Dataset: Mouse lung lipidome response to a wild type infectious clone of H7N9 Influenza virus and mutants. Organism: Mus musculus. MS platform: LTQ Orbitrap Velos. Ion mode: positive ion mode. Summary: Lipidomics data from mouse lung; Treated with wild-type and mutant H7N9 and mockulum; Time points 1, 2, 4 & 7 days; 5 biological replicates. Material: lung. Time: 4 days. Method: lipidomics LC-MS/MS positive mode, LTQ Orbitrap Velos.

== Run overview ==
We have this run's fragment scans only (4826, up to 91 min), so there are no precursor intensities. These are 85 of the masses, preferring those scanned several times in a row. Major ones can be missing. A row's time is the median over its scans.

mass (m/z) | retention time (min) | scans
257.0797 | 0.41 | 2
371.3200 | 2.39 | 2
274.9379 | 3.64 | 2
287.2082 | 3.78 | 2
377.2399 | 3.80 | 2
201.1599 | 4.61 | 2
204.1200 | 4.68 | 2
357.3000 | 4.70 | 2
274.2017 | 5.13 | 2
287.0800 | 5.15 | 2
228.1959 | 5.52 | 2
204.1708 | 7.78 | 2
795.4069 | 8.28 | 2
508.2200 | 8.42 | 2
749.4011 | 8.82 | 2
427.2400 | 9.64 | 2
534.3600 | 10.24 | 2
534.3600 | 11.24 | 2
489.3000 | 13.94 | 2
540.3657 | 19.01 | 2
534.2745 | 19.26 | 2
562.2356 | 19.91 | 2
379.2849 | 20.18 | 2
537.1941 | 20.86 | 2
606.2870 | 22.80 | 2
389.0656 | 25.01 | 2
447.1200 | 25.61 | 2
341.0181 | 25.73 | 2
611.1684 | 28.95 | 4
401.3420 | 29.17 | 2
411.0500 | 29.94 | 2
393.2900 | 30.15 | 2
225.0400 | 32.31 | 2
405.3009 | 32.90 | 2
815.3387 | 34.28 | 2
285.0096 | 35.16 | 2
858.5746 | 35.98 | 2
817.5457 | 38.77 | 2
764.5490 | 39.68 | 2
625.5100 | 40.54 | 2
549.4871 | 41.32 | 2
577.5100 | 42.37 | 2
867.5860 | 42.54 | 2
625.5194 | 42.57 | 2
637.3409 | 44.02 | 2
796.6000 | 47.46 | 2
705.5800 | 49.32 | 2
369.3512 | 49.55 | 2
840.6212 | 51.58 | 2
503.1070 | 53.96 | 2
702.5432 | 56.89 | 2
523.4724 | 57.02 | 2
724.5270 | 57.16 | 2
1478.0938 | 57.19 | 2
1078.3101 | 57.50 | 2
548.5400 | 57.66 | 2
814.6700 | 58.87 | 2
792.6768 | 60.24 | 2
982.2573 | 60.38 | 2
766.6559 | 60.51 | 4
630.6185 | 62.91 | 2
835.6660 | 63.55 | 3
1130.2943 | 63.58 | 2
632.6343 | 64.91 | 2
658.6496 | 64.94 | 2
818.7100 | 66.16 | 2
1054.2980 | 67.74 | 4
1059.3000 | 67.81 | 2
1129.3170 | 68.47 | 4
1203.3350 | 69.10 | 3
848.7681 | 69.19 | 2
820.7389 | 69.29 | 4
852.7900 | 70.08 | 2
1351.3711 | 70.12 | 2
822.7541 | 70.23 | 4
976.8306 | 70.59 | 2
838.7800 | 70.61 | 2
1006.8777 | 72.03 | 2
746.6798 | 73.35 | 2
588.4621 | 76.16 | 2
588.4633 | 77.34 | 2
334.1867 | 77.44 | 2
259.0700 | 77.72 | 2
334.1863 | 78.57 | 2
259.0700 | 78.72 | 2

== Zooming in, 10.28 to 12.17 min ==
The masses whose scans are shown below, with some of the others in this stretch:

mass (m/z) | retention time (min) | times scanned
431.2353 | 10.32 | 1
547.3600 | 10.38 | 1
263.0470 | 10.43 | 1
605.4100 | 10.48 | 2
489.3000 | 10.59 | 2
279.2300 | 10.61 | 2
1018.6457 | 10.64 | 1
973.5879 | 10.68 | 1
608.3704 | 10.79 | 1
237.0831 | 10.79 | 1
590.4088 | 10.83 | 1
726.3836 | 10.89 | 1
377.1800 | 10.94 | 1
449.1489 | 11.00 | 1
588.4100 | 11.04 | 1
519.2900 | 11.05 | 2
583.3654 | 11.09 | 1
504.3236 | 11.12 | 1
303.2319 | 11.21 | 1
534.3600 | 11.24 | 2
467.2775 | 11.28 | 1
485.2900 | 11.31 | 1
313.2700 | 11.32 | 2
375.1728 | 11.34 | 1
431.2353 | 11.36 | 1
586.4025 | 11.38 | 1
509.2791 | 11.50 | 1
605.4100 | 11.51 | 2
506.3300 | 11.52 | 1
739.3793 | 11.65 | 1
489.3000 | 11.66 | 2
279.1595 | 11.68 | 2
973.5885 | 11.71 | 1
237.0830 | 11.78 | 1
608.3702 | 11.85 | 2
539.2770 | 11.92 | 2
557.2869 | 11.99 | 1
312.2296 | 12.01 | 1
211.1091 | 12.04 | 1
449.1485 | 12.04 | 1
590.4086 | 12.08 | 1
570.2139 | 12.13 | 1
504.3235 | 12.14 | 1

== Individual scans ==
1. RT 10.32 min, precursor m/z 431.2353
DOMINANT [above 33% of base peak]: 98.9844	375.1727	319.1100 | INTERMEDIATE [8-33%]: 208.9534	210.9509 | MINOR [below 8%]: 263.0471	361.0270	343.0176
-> Losses from the precursor: C4H8 to 375.1727. Tentative formulas, best first: C25H36O4P+, score 0.11.

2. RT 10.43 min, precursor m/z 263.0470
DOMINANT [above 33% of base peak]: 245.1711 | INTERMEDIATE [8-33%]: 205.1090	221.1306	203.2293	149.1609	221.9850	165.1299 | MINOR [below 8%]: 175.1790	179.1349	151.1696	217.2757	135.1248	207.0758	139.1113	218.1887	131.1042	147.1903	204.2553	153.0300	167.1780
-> Tentative composition C13H12O4P+. This scan alone may not settle the call. Some main peaks are unassigned, so the spectrum may be mixed.

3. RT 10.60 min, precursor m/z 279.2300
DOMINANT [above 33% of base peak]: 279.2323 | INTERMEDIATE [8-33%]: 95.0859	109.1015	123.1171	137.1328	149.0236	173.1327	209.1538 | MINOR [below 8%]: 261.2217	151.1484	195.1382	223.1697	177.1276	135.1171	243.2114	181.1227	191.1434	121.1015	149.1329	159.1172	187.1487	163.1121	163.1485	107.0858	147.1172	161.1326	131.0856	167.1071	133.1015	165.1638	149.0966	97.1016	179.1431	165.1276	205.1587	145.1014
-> The ion is C18H31O2+. Confidence 1.00.
Peak assignments:
  m/z 279.2323 precursor
  m/z 261.2217 C18H29O+ (loss of H2O)
  m/z 243.2114 C18H27+ (loss of 2 H2O)
  m/z 223.1697 C14H23O2+ (loss of C4H8)
  m/z 209.1538 C13H21O2+ (loss of C5H10)
  m/z 205.1587 C14H21O+ (loss of C4H10O)
  m/z 195.1382 C12H19O2+ (loss of C6H12)
  m/z 191.1434 C13H19O+ (loss of C5H12O)
  m/z 181.1227 C11H17O2+ (loss of C7H14)
  m/z 179.1431 C12H19O+ (loss of C6H12O)
  m/z 177.1276 C12H17O+ (loss of C6H14O)
  m/z 167.1071 C10H15O2+ (loss of C8H16)
  m/z 165.1638 C12H21+ (loss of C6H10O2)
  m/z 165.1276 C11H17O+ (loss of C7H14O)
  m/z 163.1485 C12H19+ (loss of C6H12O2)
  m/z 163.1121 C11H15O+ (loss of C7H16O)
  m/z 161.1326 C12H17+ (loss of C6H14O2)
  m/z 151.1484 C11H19+ (loss of C7H12O2)
  m/z 149.1329 C11H17+ (loss of C7H14O2)
  m/z 149.0966 C10H13O+ (loss of C8H18O)
  m/z 147.1172 C11H15+ (loss of C7H16O2)
  m/z 145.1014 C11H13+
  m/z 137.1328 C10H17+ (loss of C8H14O2)
  m/z 135.1171 C10H15+ (loss of C8H16O2)
  m/z 133.1015 C10H13+ (loss of C8H18O2)
  m/z 131.0856 C10H11+
  m/z 123.1171 C9H15+ (loss of C9H16O2)
  m/z 121.1015 C9H13+ (loss of C9H18O2)
  m/z 109.1015 C8H13+ (loss of C10H18O2)
  m/z 107.0858 C8H11+ (loss of C10H20O2)
  m/z 97.1016 C7H13+ (loss of C11H18O2)
  m/z 95.0859 C7H11+ (loss of C11H20O2)

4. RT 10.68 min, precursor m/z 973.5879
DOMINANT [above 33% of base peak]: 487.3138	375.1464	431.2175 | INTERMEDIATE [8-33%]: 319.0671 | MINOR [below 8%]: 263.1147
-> Likely formula C29H43O4P ([2M+H]+, ion C58H87O8P2+). This ion alone may not settle the call. Confidence 0.74.

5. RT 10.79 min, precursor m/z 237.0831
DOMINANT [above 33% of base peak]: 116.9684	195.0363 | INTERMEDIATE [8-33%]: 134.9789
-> Likely inorganic or metal-containing ion. Confidence 0.93.

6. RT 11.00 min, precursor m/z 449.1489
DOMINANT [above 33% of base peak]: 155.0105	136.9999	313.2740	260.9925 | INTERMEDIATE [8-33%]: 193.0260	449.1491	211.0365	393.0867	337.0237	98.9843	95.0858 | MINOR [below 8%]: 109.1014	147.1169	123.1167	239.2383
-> Losses from the precursor: C4H8 to 393.0867. By mass alone: 109.1014 C8H13+, 95.0858 C7H11+.

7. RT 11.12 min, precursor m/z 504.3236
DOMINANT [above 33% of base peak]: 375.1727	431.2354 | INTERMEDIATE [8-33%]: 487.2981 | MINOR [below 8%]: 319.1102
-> Tentative composition C29H47NO4P+. Confidence 0.59.
Ranked candidates for C29H43O4P [M+NH4]+:
  CC(C)(C)c1cc2c(c(C(C)(C)C)c1)OP(=O)(O)Oc1c(cc(C(C)(C)C)cc1C(C)(C)C)C2, p=39%
  something else, p=61%
Peak assignments:
  m/z 487.2981 C29H44O4P+ (loss of NH3)
  m/z 431.2354 C25H36O4P+ (loss of C4H11N)
  m/z 375.1727 C21H28O4P+ (loss of C8H19N)
  m/z 319.1102 C17H20O4P+ (loss of C12H27N)

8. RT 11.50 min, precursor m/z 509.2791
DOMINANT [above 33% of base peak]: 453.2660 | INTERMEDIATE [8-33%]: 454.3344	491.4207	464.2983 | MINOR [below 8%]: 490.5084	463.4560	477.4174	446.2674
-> The ion is C29H43NaO4P+. This ion alone may not settle the call.

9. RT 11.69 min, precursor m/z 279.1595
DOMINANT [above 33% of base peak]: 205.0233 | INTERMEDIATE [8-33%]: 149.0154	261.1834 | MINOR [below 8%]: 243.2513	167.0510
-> The ion is C16H23O4+. This scan alone may not settle the call. Some main peaks are unassigned, so the spectrum may be mixed.

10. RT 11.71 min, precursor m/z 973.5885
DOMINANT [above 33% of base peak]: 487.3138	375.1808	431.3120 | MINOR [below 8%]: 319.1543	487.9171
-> Tentative composition C58H87O8P2+. This scan alone may not settle the call. Confidence 0.81.
Peak assignments:
  m/z 319.1543 C18H23O5+

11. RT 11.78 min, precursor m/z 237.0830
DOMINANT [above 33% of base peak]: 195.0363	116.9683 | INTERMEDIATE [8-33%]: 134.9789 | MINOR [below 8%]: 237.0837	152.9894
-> Likely inorganic or metal-containing ion. Confidence 0.93.

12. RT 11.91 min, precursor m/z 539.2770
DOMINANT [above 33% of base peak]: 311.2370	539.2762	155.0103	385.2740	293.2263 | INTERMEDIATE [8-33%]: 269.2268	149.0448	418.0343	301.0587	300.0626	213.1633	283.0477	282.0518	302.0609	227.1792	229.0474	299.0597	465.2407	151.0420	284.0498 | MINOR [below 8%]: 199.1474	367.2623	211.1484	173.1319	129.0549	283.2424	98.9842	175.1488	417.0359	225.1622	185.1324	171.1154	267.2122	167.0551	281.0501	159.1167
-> Tentative composition C28H44O8P+. This ion alone may not settle the call. Confidence 0.51.
Peak assignments:
  m/z 539.2762 precursor
  m/z 465.2407 C25H38O6P+ (loss of C3H6O2)
  m/z 385.2740 C25H37O3+ (loss of C3H7O5P)
  m/z 311.2370 C22H31O+
  m/z 293.2263 C22H29+
  m/z 283.2424 C21H31+
  m/z 282.0518 C16H10O5+•
  m/z 269.2268 C20H29+
  m/z 267.2122 C20H27+
  m/z 229.0474 C6H14O7P+
  m/z 227.1792 C17H23+
  m/z 225.1622 C10H26O3P+
  m/z 213.1633 C16H21+
  m/z 211.1484 C16H19+
  m/z 185.1324 C14H17+
  m/z 175.1488 C13H19+
  m/z 173.1319 C13H17+
  m/z 159.1167 C12H15+
  m/z 155.0103 C3H8O5P+
  m/z 149.0448 C5H9O5+
  m/z 129.0549 C6H9O3+
  m/z 98.9842 H4O4P+

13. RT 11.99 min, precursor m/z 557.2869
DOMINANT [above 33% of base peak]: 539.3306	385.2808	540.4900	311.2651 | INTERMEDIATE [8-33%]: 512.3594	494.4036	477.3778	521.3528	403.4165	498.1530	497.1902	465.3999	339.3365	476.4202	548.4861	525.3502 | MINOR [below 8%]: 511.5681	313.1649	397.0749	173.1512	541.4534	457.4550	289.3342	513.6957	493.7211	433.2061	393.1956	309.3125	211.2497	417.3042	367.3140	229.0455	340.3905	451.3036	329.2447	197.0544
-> Tentative composition C28H46O9P+. This scan alone may not settle the call. Some main peaks are unassigned, so the spectrum may be mixed.

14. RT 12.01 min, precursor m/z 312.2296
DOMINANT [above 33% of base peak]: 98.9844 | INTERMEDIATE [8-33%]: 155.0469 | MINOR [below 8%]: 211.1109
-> Likely formula C14H31O4P ([M+NH4]+, ion C14H35NO4P+). Confidence 0.70. Class: Organic phosphoric acids and derivatives.
Ranked candidates for C14H31O4P [M+NH4]+:
  dibutyl hexyl phosphate, CCCCCCOP(=O)(OCCCC)OCCCC, p=11%
  butyl ethyl octyl phosphate, CCCCCCCCOP(=O)(OCC)OCCCC, p=4%
  something else, p=85%
Peak assignments:
  m/z 155.0469 C4H12O4P+ (loss of C10H23N)
  m/z 98.9844 H4O4P+

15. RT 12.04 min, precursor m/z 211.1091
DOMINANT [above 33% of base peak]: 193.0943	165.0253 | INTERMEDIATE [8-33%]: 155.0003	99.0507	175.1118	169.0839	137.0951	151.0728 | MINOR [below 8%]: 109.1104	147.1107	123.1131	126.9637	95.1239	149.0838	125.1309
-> Tentative composition C8H20O4P+. This scan alone may not settle the call. Some main peaks are unassigned, so the spectrum may be mixed.

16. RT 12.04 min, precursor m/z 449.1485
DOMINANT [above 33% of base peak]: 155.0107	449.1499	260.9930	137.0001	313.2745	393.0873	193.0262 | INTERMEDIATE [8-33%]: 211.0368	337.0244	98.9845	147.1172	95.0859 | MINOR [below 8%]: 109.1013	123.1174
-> Losses from the precursor: C4H8 to 393.0873. By mass alone: 147.1172 C11H15+, 109.1013 C8H13+, 95.0859 C7H11+. Tentative formulas, best first: C19H31O8P2+, score 0.12.

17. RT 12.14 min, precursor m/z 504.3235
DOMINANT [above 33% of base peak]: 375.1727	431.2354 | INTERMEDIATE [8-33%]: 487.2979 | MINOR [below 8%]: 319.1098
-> Tentative composition C29H47NO4P+. Confidence 0.59.
Ranked candidates for C29H43O4P [M+NH4]+:
  CC(C)(C)c1cc2c(c(C(C)(C)C)c1)OP(=O)(O)Oc1c(cc(C(C)(C)C)cc1C(C)(C)C)C2, p=39%
  something else, p=61%
Peak assignments:
  m/z 487.2979 C29H44O4P+ (loss of NH3)
  m/z 431.2354 C25H36O4P+ (loss of C4H11N)
  m/z 375.1727 C21H28O4P+ (loss of C8H19N)
  m/z 319.1098 C17H20O4P+ (loss of C12H27N)

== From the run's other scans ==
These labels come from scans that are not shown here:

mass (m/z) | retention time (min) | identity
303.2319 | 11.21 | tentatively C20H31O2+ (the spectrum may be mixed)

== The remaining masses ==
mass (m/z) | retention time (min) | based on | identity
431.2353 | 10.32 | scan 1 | unknown
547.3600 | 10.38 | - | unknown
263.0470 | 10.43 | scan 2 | tentatively C13H12O4P+ (the spectrum may be mixed)
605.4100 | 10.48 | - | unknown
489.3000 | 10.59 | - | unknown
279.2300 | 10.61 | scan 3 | C18H31O2+
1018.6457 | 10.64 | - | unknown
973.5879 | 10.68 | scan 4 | probably C29H43O4P [2M+H]+
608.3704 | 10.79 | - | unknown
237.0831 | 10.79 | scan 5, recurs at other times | probably an inorganic or metal-containing ion (perhaps background, or a peak's tail)
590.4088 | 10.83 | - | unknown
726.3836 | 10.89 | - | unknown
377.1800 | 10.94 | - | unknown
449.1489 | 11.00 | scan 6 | unknown
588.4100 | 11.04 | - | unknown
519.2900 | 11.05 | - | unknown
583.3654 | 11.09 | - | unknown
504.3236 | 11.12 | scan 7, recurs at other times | tentatively C29H47NO4P+ (perhaps background, or a peak's tail)
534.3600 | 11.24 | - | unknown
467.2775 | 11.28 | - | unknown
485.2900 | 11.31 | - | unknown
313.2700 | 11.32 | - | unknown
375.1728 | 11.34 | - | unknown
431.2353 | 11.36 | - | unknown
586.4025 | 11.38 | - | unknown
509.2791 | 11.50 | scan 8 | probably C29H43NaO4P+
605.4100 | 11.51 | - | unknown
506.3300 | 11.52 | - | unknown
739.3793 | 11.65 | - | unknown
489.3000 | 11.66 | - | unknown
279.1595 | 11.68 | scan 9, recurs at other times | probably C16H23O4+ (the spectrum may be mixed) (perhaps background, or a peak's tail)
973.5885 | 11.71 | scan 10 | tentatively C58H87O8P2+
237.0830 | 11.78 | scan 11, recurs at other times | probably an inorganic or metal-containing ion (perhaps background, or a peak's tail)
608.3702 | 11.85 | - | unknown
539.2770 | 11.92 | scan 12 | tentatively C28H44O8P+
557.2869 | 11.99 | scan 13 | tentatively C28H46O9P+ (the spectrum may be mixed)
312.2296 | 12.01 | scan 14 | probably C14H31O4P [M+NH4]+
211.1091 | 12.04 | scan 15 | tentatively C8H20O4P+ (the spectrum may be mixed)
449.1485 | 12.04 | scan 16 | unknown
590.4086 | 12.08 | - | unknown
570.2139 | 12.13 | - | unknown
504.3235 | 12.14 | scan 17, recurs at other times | tentatively C29H47NO4P+ (perhaps background, or a peak's tail)